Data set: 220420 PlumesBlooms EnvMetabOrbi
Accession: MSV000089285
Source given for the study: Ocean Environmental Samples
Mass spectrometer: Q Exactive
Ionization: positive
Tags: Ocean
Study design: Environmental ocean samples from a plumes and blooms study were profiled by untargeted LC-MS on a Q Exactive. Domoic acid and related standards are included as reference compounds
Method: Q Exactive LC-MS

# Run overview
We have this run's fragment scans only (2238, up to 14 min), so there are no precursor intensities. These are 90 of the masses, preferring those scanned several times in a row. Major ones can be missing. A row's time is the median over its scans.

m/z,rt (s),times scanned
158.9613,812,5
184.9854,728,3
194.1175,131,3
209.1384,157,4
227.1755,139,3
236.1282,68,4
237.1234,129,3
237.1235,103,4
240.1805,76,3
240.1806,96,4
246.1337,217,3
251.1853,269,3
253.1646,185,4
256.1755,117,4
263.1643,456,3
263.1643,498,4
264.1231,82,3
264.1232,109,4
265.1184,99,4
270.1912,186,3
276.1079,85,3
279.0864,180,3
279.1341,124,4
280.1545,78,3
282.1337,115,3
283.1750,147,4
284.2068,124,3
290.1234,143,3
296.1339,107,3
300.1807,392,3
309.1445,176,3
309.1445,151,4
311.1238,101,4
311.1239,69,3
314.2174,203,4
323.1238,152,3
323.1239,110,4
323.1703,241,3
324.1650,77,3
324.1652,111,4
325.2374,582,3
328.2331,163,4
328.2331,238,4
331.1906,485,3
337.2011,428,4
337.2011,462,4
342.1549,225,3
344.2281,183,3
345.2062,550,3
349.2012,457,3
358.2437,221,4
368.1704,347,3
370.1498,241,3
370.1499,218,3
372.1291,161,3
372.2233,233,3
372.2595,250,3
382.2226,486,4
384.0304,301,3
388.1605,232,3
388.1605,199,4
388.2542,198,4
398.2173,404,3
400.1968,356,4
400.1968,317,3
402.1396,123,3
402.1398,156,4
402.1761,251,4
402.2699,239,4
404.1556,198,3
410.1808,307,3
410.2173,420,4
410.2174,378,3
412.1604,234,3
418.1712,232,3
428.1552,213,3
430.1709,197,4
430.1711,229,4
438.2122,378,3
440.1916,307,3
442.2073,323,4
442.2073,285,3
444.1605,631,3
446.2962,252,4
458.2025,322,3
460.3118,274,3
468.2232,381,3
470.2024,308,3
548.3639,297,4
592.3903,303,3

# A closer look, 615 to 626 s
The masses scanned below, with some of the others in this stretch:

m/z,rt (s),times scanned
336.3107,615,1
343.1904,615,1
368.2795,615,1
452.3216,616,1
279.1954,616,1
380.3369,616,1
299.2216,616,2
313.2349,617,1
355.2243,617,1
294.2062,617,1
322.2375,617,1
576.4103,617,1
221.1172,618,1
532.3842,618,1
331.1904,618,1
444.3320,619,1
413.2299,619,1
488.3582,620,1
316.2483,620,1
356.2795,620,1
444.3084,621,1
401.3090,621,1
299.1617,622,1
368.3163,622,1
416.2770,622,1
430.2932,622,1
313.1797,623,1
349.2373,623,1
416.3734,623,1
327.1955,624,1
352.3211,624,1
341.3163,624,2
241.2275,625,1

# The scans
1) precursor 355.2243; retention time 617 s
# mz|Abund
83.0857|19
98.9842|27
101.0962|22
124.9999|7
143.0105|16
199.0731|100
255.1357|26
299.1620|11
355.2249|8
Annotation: C16H36O6P+; most likely C16H35O6P as [M+H]+. No structure assigned. Confidence 0.99. Class: Organic phosphoric acids and derivatives.
Peaks: 355.2249 = C16H36O6P+ precursor | 299.1620 = C12H28O6P+ loss of C4H8 | 255.1357 = C10H24O5P+ | 199.0731 = C6H16O5P+ | 143.0105 = C2H8O5P+ | 124.9999 = C2H6O4P+ | 101.0962 = C6H13O+ | 98.9842 = H4O4P+ | 83.0857 = C6H11+
Structure candidates for C16H35O6P [M+H]+, most likely first: CCCCOCCOP(=O)(OCCCC)OCCOCCCC (in silico) (0.22) | other (0.78)

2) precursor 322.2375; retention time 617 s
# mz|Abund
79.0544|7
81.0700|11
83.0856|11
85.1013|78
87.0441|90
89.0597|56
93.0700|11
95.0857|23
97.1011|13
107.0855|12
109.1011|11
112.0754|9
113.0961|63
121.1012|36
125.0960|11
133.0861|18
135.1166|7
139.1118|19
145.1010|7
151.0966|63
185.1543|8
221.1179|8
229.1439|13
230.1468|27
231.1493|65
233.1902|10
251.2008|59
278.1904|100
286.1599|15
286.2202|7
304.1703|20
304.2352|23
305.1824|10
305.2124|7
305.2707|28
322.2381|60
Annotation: C19H32NO3+; most likely C19H28O3 as [M+NH4]+. No structure assigned. This scan alone may not settle the call. Confidence 0.77.
Peaks: 322.2381 = C19H32NO3+ precursor | 251.2008 = C16H27O2+ loss of C3H5NO | 233.1902 = C16H25O+ loss of C3H7NO2 | 221.1179 = C13H17O3+ | 185.1543 = C11H21O2+ | 145.1010 = C11H13+ | 139.1118 = C9H15O+ | 135.1166 = C10H15+ | 125.0960 = C8H13O+ | 121.1012 = C9H13+ | 113.0961 = C7H13O+ | 109.1011 = C8H13+ | 107.0855 = C8H11+ | 97.1011 = C7H13+ | 95.0857 = C7H11+ | 93.0700 = C7H9+ | 87.0441 = C4H7O2+ | 85.1013 = C6H13+ | 83.0856 = C6H11+ | 81.0700 = C6H9+ | 79.0544 = C6H7+
Structure candidates for C19H28O3 [M+NH4]+, most likely first: 7a hydroxy dhea, CC12CCC3C(C(O)C=C4CC(O)CCC43C)C1CCC2=O (0.11) | other (0.89)

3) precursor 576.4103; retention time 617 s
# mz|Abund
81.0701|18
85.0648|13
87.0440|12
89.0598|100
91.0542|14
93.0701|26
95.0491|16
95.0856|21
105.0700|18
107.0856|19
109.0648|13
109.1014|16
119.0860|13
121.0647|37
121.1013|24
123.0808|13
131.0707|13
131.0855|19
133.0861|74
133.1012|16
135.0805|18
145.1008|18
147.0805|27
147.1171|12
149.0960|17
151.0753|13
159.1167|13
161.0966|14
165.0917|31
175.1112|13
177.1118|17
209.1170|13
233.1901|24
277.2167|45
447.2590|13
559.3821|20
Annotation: Tentatively CCCCCCCCc1ccc(OCCOCCOCCOCCOCCOCCOCCOCCO)cc1 or a related isomer (C30H54O9, [M+NH4]+). Confidence 0.51. Class: Benzene and substituted derivatives.
Peaks: 447.2590 = C22H39O9+ | 277.2167 = C18H29O2+ | 233.1901 = C16H25O+ | 209.1170 = C12H17O3+ | 177.1118 = C8H17O4+ | 175.1112 = C12H15O+ | 165.0917 = C10H13O2+ | 161.0966 = C11H13O+ | 159.1167 = C12H15+ | 151.0753 = C9H11O2+ | 149.0960 = C10H13O+ | 147.1171 = C11H15+ | 147.0805 = C10H11O+ | 145.1008 = C11H13+ | 135.0805 = C9H11O+ | 133.1012 = C10H13+ | 133.0861 = C6H13O3+ | 131.0855 = C10H11+ | 131.0707 = C6H11O3+ | 123.0808 = C8H11O+ | 121.1013 = C9H13+ | 121.0647 = C8H9O+ | 119.0860 = C9H11+ | 109.1014 = C8H13+ | 109.0648 = C7H9O+ | 107.0856 = C8H11+ | 105.0700 = C8H9+ | 95.0856 = C7H11+ | 95.0491 = C6H7O+ | 93.0701 = C7H9+ | 91.0542 = C7H7+ | 89.0598 = C4H9O2+ | 87.0440 = C4H7O2+ | 85.0648 = C5H9O+ | 81.0701 = C6H9+

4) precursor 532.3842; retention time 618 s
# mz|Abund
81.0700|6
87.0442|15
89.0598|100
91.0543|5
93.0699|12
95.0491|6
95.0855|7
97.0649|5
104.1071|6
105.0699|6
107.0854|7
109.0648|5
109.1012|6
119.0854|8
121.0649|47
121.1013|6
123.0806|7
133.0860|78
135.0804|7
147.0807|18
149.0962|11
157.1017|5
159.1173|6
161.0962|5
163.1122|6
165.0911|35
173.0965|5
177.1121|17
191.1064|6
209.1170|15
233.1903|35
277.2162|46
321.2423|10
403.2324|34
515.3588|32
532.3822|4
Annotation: Ion formula C28H54NO8+; adduct and structure open. Confidence 1.00.
Peaks: 532.3822 = C28H54NO8+ precursor | 515.3588 = C28H51O8+ loss of NH3 | 403.2324 = C20H35O8+ | 277.2162 = C18H29O2+ | 233.1903 = C16H25O+ | 209.1170 = C12H17O3+ | 191.1064 = C12H15O2+ | 173.0965 = C12H13O+ | 165.0911 = C10H13O2+ | 163.1122 = C11H15O+ | 161.0962 = C11H13O+ | 159.1173 = C12H15+ | 157.1017 = C12H13+ | 149.0962 = C10H13O+ | 147.0807 = C10H11O+ | 135.0804 = C9H11O+ | 123.0806 = C8H11O+ | 121.1013 = C9H13+ | 121.0649 = C8H9O+ | 119.0854 = C9H11+ | 109.1012 = C8H13+ | 109.0648 = C7H9O+ | 107.0854 = C8H11+ | 105.0699 = C8H9+ | 97.0649 = C6H9O+ | 95.0855 = C7H11+ | 95.0491 = C6H7O+ | 93.0699 = C7H9+ | 91.0543 = C7H7+ | 87.0442 = C4H7O2+ | 81.0700 = C6H9+

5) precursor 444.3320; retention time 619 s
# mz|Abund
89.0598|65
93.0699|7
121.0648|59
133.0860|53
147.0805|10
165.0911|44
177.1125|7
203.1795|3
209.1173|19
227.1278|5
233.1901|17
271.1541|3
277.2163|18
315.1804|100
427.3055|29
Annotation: [M+NH4]+ of C24H42O6, probably CC(C)(C)CC(C)(C)c1ccc(OCCOCCOCCOCCOCCO)cc1. Confidence 0.76.
Peaks: 427.3055 = C24H43O6+ loss of NH3 | 315.1804 = C16H27O6+ (*c1ccc(OCCOCCOCCOCCOCCO)cc1) | 233.1901 = C16H25O+ (*CCOc1ccc(C(C)(C)CC(C)(C)C)cc1) | 227.1278 = C12H19O4+ | 209.1173 = C12H17O3+ | 165.0911 = C10H13O2+ | 147.0805 = C10H11O+ | 121.0648 = C8H9O+ | 93.0699 = C7H9+
Structure candidates for C24H42O6 [M+NH4]+, most likely first: CC(C)(C)CC(C)(C)c1ccc(OCCOCCOCCOCCOCCO)cc1 (0.76) | other (0.24)

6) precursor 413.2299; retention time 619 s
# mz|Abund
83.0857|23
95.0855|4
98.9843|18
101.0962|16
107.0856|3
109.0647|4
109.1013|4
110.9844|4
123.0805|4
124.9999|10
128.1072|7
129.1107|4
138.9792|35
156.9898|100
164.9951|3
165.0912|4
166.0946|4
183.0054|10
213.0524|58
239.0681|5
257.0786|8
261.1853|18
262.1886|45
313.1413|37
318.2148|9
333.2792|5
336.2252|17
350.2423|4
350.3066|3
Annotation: C18H38O8P+; most likely C18H37O8P as [M+H]+. No structure assigned. Confidence 0.92.
Peaks: 313.1413 = C12H26O7P+ | 261.1853 = C17H25O2+ | 257.0786 = C8H18O7P+ | 239.0681 = C8H16O6P+ | 213.0524 = C6H14O6P+ | 183.0054 = C4H8O6P+ | 165.0912 = C10H13O2+ | 156.9898 = C2H6O6P+ | 138.9792 = C2H4O5P+ | 124.9999 = C2H6O4P+ | 123.0805 = C8H11O+ | 109.0647 = C7H9O+ | 101.0962 = C6H13O+ | 98.9843 = H4O4P+ | 83.0857 = C6H11+
Structure candidates for C18H37O8P [M+H]+, most likely first: CCCCOCCOP(=O)(OCCOCCCC)OCC(=O)OCCCC (in silico) (0.17) | other (0.83)

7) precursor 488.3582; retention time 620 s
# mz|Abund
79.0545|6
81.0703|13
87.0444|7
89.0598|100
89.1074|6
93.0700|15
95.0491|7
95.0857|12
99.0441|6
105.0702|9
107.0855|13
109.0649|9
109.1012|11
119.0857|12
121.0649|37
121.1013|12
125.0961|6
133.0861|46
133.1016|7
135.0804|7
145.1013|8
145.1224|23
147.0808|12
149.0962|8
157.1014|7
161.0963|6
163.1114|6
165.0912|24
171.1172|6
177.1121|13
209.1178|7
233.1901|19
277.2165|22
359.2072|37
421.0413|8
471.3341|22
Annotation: Ion formula C26H50NO7+; adduct and structure open. Confidence 1.00. Class: Benzene and substituted derivatives.
Peaks: 359.2072 = C18H31O7+ | 233.1901 = C16H25O+ | 209.1178 = C12H17O3+ | 171.1172 = C13H15+ | 165.0912 = C10H13O2+ | 163.1114 = C11H15O+ | 161.0963 = C11H13O+ | 157.1014 = C12H13+ | 149.0962 = C10H13O+ | 147.0808 = C10H11O+ | 145.1224 = C8H17O2+ | 145.1013 = C11H13+ | 135.0804 = C9H11O+ | 133.1016 = C10H13+ | 125.0961 = C8H13O+ | 121.1013 = C9H13+ | 121.0649 = C8H9O+ | 119.0857 = C9H11+ | 109.1012 = C8H13+ | 109.0649 = C7H9O+ | 107.0855 = C8H11+ | 105.0702 = C8H9+ | 99.0441 = C5H7O2+ | 95.0857 = C7H11+ | 95.0491 = C6H7O+ | 93.0700 = C7H9+ | 87.0444 = C4H7O2+ | 81.0703 = C6H9+ | 79.0545 = C6H7+

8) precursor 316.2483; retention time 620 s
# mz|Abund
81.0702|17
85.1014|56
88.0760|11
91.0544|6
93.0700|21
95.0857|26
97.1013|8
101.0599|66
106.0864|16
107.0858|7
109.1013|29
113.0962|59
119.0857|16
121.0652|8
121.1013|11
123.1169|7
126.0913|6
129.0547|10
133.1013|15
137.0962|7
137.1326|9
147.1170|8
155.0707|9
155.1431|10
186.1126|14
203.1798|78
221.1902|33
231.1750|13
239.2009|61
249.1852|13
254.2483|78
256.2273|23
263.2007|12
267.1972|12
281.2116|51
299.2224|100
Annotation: Ion formula C17H34NO4+; adduct and structure open. Confidence 1.00.
Peaks: 299.2224 = C17H31O4+ loss of NH3 | 281.2116 = C17H29O3+ loss of H2O + NH3 | 263.2007 = C17H27O2+ loss of 2 H2O + NH3 | 256.2273 = C15H30NO2+ loss of C2H4O2 | 254.2483 = C16H32NO+ loss of CH2O3 | 249.1852 = C16H25O2+ | 239.2009 = C15H27O2+ loss of C2H7NO2 | 231.1750 = C16H23O+ | 221.1902 = C15H25O+ | 203.1798 = C15H23+ | 186.1126 = C9H16NO3+ | 155.1431 = C10H19O+ | 155.0707 = C8H11O3+ | 147.1170 = C11H15+ | 137.1326 = C10H17+ | 137.0962 = C9H13O+ | 133.1013 = C10H13+ | 129.0547 = C6H9O3+ | 123.1169 = C9H15+ | 121.1013 = C9H13+ | 121.0652 = C8H9O+ | 119.0857 = C9H11+ | 113.0962 = C7H13O+ | 109.1013 = C8H13+ | 107.0858 = C8H11+ | 101.0599 = C5H9O2+ | 97.1013 = C7H13+ | 95.0857 = C7H11+ | 93.0700 = C7H9+ | 91.0544 = C7H7+ | 85.1014 = C6H13+ | 81.0702 = C6H9+

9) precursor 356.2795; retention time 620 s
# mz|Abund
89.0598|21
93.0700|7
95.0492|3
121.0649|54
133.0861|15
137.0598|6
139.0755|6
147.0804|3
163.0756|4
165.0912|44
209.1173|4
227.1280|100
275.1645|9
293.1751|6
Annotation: Tentatively CC(C)(C)CC(C)(C)c1ccc(OCCOCCOCCO)cc1 (C20H34O4, [M+NH4]+). Confidence 0.63.
Peaks: 227.1280 = C12H19O4+ | 165.0912 = C10H13O2+ | 139.0755 = C8H11O2+ | 137.0598 = C8H9O2+ | 121.0649 = C8H9O+ | 93.0700 = C7H9+
Structure candidates for C20H34O4 [M+NH4]+, most likely first: CC(C)(C)CC(C)(C)c1ccc(OCCOCCOCCO)cc1 (0.63) | CCCCCC(C)(C)c1ccc(OCCOCCOCCO)cc1 (0.06) | other (0.31)

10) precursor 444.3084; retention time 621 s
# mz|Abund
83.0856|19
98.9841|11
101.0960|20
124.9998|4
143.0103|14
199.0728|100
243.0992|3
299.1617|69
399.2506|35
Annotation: C20H47NO7P+; most likely C20H43O7P as [M+NH4]+. No structure assigned. Confidence 0.85.
Peaks: 399.2506 = C18H40O7P+ loss of C2H7N | 299.1617 = C12H28O6P+ | 199.0728 = C6H16O5P+ | 143.0103 = C2H8O5P+ | 124.9998 = C2H6O4P+ | 101.0960 = C6H13O+ | 98.9841 = H4O4P+ | 83.0856 = C6H11+
Structure candidates for C20H43O7P [M+NH4]+, most likely first: CCCCCCOCCOP(=O)(OCCOCCCC)OCCOCCCC (in silico) (0.10) | other (0.90)

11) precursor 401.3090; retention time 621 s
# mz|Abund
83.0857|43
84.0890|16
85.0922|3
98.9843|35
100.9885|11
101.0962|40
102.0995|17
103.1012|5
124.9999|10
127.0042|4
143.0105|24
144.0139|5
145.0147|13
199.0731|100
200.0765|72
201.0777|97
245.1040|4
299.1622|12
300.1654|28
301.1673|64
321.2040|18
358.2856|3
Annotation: Best ion formula, uncertain: C22H42NO5+. The selected precursor is its M+1 isotope peak.

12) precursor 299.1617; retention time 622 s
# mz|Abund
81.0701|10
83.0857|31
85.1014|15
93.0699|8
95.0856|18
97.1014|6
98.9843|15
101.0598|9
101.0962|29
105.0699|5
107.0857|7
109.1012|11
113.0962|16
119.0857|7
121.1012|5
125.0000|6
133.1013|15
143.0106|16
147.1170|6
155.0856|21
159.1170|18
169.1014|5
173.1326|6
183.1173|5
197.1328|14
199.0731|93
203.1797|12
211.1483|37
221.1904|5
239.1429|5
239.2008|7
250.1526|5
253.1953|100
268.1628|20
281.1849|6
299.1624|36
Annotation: Ion formula C12H28O6P+; adduct and structure open. Confidence 1.00. Class: Organic phosphoric acids and derivatives.
Peaks: 299.1624 = C12H28O6P+ precursor | 199.0731 = C6H16O5P+ | 159.1170 = C12H15+ | 155.0856 = C12H11+ | 147.1170 = C11H15+ | 143.0106 = C2H8O5P+ | 133.1013 = C10H13+ | 125.0000 = C2H6O4P+ | 121.1012 = C9H13+ | 119.0857 = C9H11+ | 113.0962 = C7H13O+ | 109.1012 = C8H13+ | 107.0857 = C8H11+ | 105.0699 = C8H9+ | 101.0962 = C6H13O+ | 101.0598 = C5H9O2+ | 98.9843 = H4O4P+ | 97.1014 = C7H13+ | 95.0856 = C7H11+ | 93.0699 = C7H9+ | 85.1014 = C6H13+ | 83.0857 = C6H11+ | 81.0701 = C6H9+

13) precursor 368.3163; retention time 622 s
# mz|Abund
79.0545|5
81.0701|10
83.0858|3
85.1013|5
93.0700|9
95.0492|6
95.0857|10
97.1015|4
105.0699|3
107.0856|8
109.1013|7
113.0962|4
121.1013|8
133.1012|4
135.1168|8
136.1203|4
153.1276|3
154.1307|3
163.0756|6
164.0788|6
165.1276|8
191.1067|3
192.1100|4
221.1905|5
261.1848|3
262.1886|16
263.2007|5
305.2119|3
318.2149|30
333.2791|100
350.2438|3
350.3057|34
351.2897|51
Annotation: Ion formula C22H42NO3+; adduct and structure open. Confidence 1.00.
Peaks: 351.2897 = C22H39O3+ loss of NH3 | 350.3057 = C22H40NO2+ loss of H2O | 333.2791 = C22H37O2+ loss of H2O + NH3 | 221.1905 = C15H25O+ | 165.1276 = C11H17O+ | 163.0756 = C10H11O2+ | 135.1168 = C10H15+ | 133.1012 = C10H13+ | 121.1013 = C9H13+ | 113.0962 = C7H13O+ | 109.1013 = C8H13+ | 107.0856 = C8H11+ | 95.0857 = C7H11+ | 95.0492 = C6H7O+ | 93.0700 = C7H9+ | 85.1013 = C6H13+ | 81.0701 = C6H9+ | 79.0545 = C6H7+

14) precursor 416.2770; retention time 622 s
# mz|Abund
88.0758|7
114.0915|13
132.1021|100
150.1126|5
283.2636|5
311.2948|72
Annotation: Low-mass fragments fit 132.1021 C6H14NO2+, 114.0915 C6H12NO+, 88.0758 C4H10NO+. Tentative formulas, best first: C23H39NNaO4+, score 0.10.

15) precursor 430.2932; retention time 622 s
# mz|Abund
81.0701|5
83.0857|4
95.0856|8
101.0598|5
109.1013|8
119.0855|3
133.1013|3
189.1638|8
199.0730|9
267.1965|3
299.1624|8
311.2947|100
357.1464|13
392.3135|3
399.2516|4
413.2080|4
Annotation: Best ion formula, uncertain: C24H41NNaO4+. Another ion of the same compound would help confirm this. Confidence 0.82.
Peaks: 311.2947 = C20H39O2+ | 299.1624 = C17H24NaO3+ | 199.0730 = C11H12NaO2+ | 189.1638 = C14H21+ | 109.1013 = C8H13+ | 101.0598 = C5H9O2+ | 95.0856 = C7H11+ | 83.0857 = C6H11+ | 81.0701 = C6H9+

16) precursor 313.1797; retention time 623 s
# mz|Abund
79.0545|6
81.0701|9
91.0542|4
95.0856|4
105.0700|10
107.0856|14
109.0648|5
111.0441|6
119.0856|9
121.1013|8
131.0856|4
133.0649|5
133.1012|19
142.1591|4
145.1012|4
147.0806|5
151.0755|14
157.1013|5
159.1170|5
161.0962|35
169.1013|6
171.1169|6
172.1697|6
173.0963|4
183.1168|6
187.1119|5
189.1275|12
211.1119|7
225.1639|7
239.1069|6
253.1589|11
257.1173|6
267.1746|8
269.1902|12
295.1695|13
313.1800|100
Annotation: Ion formula C20H25O3+; adduct and structure open. Confidence 1.00.
Peaks: 313.1800 = C20H25O3+ precursor | 295.1695 = C20H23O2+ loss of H2O | 269.1902 = C19H25O+ loss of CO2 | 267.1746 = C19H23O+ loss of CH2O2 | 257.1173 = C16H17O3+ loss of C4H8 | 253.1589 = C18H21O+ loss of C2H4O2 | 239.1069 = C16H15O2+ loss of C4H10O | 225.1639 = C17H21+ loss of C3H4O3 | 211.1119 = C15H15O+ | 189.1275 = C13H17O+ | 187.1119 = C13H15O+ | 183.1168 = C14H15+ | 173.0963 = C12H13O+ | 171.1169 = C13H15+ | 169.1013 = C13H13+ | 161.0962 = C11H13O+ | 159.1170 = C12H15+ | 157.1013 = C12H13+ | 151.0755 = C9H11O2+ | 147.0806 = C10H11O+ | 145.1012 = C11H13+ | 133.1012 = C10H13+ | 133.0649 = C9H9O+ | 131.0856 = C10H11+ | 121.1013 = C9H13+ | 119.0856 = C9H11+ | 111.0441 = C6H7O2+ | 109.0648 = C7H9O+ | 107.0856 = C8H11+ | 105.0700 = C8H9+ | 95.0856 = C7H11+ | 91.0542 = C7H7+ | 81.0701 = C6H9+ | 79.0545 = C6H7+

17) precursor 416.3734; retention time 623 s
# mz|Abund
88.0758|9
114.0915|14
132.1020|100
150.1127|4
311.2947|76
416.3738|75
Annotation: Ion formula C24H50NO4+; adduct and structure open. Confidence 1.00. Class: Fatty Acyls.
Peaks: 416.3738 = C24H50NO4+ precursor | 311.2947 = C20H39O2+ | 150.1127 = C6H16NO3+ | 132.1020 = C6H14NO2+ | 114.0915 = C6H12NO+ | 88.0758 = C4H10NO+

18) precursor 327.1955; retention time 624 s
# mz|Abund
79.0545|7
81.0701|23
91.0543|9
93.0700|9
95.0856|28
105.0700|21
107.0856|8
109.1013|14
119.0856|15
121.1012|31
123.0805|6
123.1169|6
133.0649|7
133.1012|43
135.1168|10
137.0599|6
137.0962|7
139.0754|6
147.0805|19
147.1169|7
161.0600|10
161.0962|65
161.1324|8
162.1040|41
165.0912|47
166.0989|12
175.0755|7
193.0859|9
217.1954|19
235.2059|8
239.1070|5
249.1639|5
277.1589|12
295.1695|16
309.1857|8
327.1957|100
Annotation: Ion formula C21H27O3+; adduct and structure open. Confidence 1.00.
Peaks: 327.1957 = C21H27O3+ precursor | 309.1857 = C21H25O2+ loss of H2O | 295.1695 = C20H23O2+ loss of CH4O | 277.1589 = C20H21O+ | 249.1639 = C19H21+ loss of C2H6O3 | 239.1070 = C16H15O2+ loss of C5H12O | 193.0859 = C11H13O3+ | 175.0755 = C11H11O2+ | 166.0989 = C10H14O2+• | 165.0912 = C10H13O2+ | 162.1040 = C11H14O+• | 161.1324 = C12H17+ | 161.0962 = C11H13O+ | 161.0600 = C10H9O2+ | 147.1169 = C11H15+ | 147.0805 = C10H11O+ | 139.0754 = C8H11O2+ | 137.0962 = C9H13O+ | 137.0599 = C8H9O2+ | 135.1168 = C10H15+ | 133.1012 = C10H13+ | 133.0649 = C9H9O+ | 123.1169 = C9H15+ | 123.0805 = C8H11O+ | 121.1012 = C9H13+ | 119.0856 = C9H11+ | 109.1013 = C8H13+ | 107.0856 = C8H11+ | 105.0700 = C8H9+ | 95.0856 = C7H11+ | 93.0700 = C7H9+ | 91.0543 = C7H7+ | 81.0701 = C6H9+ | 79.0545 = C6H7+

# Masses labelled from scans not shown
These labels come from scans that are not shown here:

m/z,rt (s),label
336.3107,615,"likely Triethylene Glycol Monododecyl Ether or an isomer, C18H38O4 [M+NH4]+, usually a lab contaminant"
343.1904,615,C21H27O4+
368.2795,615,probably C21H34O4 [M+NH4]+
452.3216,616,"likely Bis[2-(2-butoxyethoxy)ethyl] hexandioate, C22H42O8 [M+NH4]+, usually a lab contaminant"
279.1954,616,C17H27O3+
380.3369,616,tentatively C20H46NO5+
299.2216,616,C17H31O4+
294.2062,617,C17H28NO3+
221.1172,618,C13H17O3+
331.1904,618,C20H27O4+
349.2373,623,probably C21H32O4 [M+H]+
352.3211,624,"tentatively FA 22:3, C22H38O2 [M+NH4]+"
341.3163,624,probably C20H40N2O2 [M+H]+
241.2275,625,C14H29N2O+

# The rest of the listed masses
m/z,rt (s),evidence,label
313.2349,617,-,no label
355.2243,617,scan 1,probably C16H35O6P [M+H]+
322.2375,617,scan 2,probably C19H28O3 [M+NH4]+
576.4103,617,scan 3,"tentatively CCCCCCCCc1ccc(OCCOCCOCCOCCOCCOCCOCCOCCO)cc1 or an isomer, C30H54O9 [M+NH4]+, usually a lab contaminant"
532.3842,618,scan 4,"C28H54NO8+, in a PEG-type series, so probably a contaminant"
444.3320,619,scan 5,"likely CC(C)(C)CC(C)(C)c1ccc(OCCOCCOCCOCCOCCO)cc1, C24H42O6 [M+NH4]+, usually a lab contaminant"
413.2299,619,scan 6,probably C18H37O8P [M+H]+
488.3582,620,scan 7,"C26H50NO7+, in a PEG-type series, so probably a contaminant"
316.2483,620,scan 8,C17H34NO4+
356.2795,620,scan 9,"tentatively CC(C)(C)CC(C)(C)c1ccc(OCCOCCOCCO)cc1, C20H34O4 [M+NH4]+, usually a lab contaminant"
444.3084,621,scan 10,probably C20H43O7P [M+NH4]+
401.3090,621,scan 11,perhaps an isotope peak of C22H42NO5+
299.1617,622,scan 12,C12H28O6P+
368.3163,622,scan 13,C22H42NO3+
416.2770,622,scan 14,no label
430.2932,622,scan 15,tentatively C24H41NNaO4+
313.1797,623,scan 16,C20H25O3+
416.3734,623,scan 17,C24H50NO4+
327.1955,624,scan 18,C21H27O3+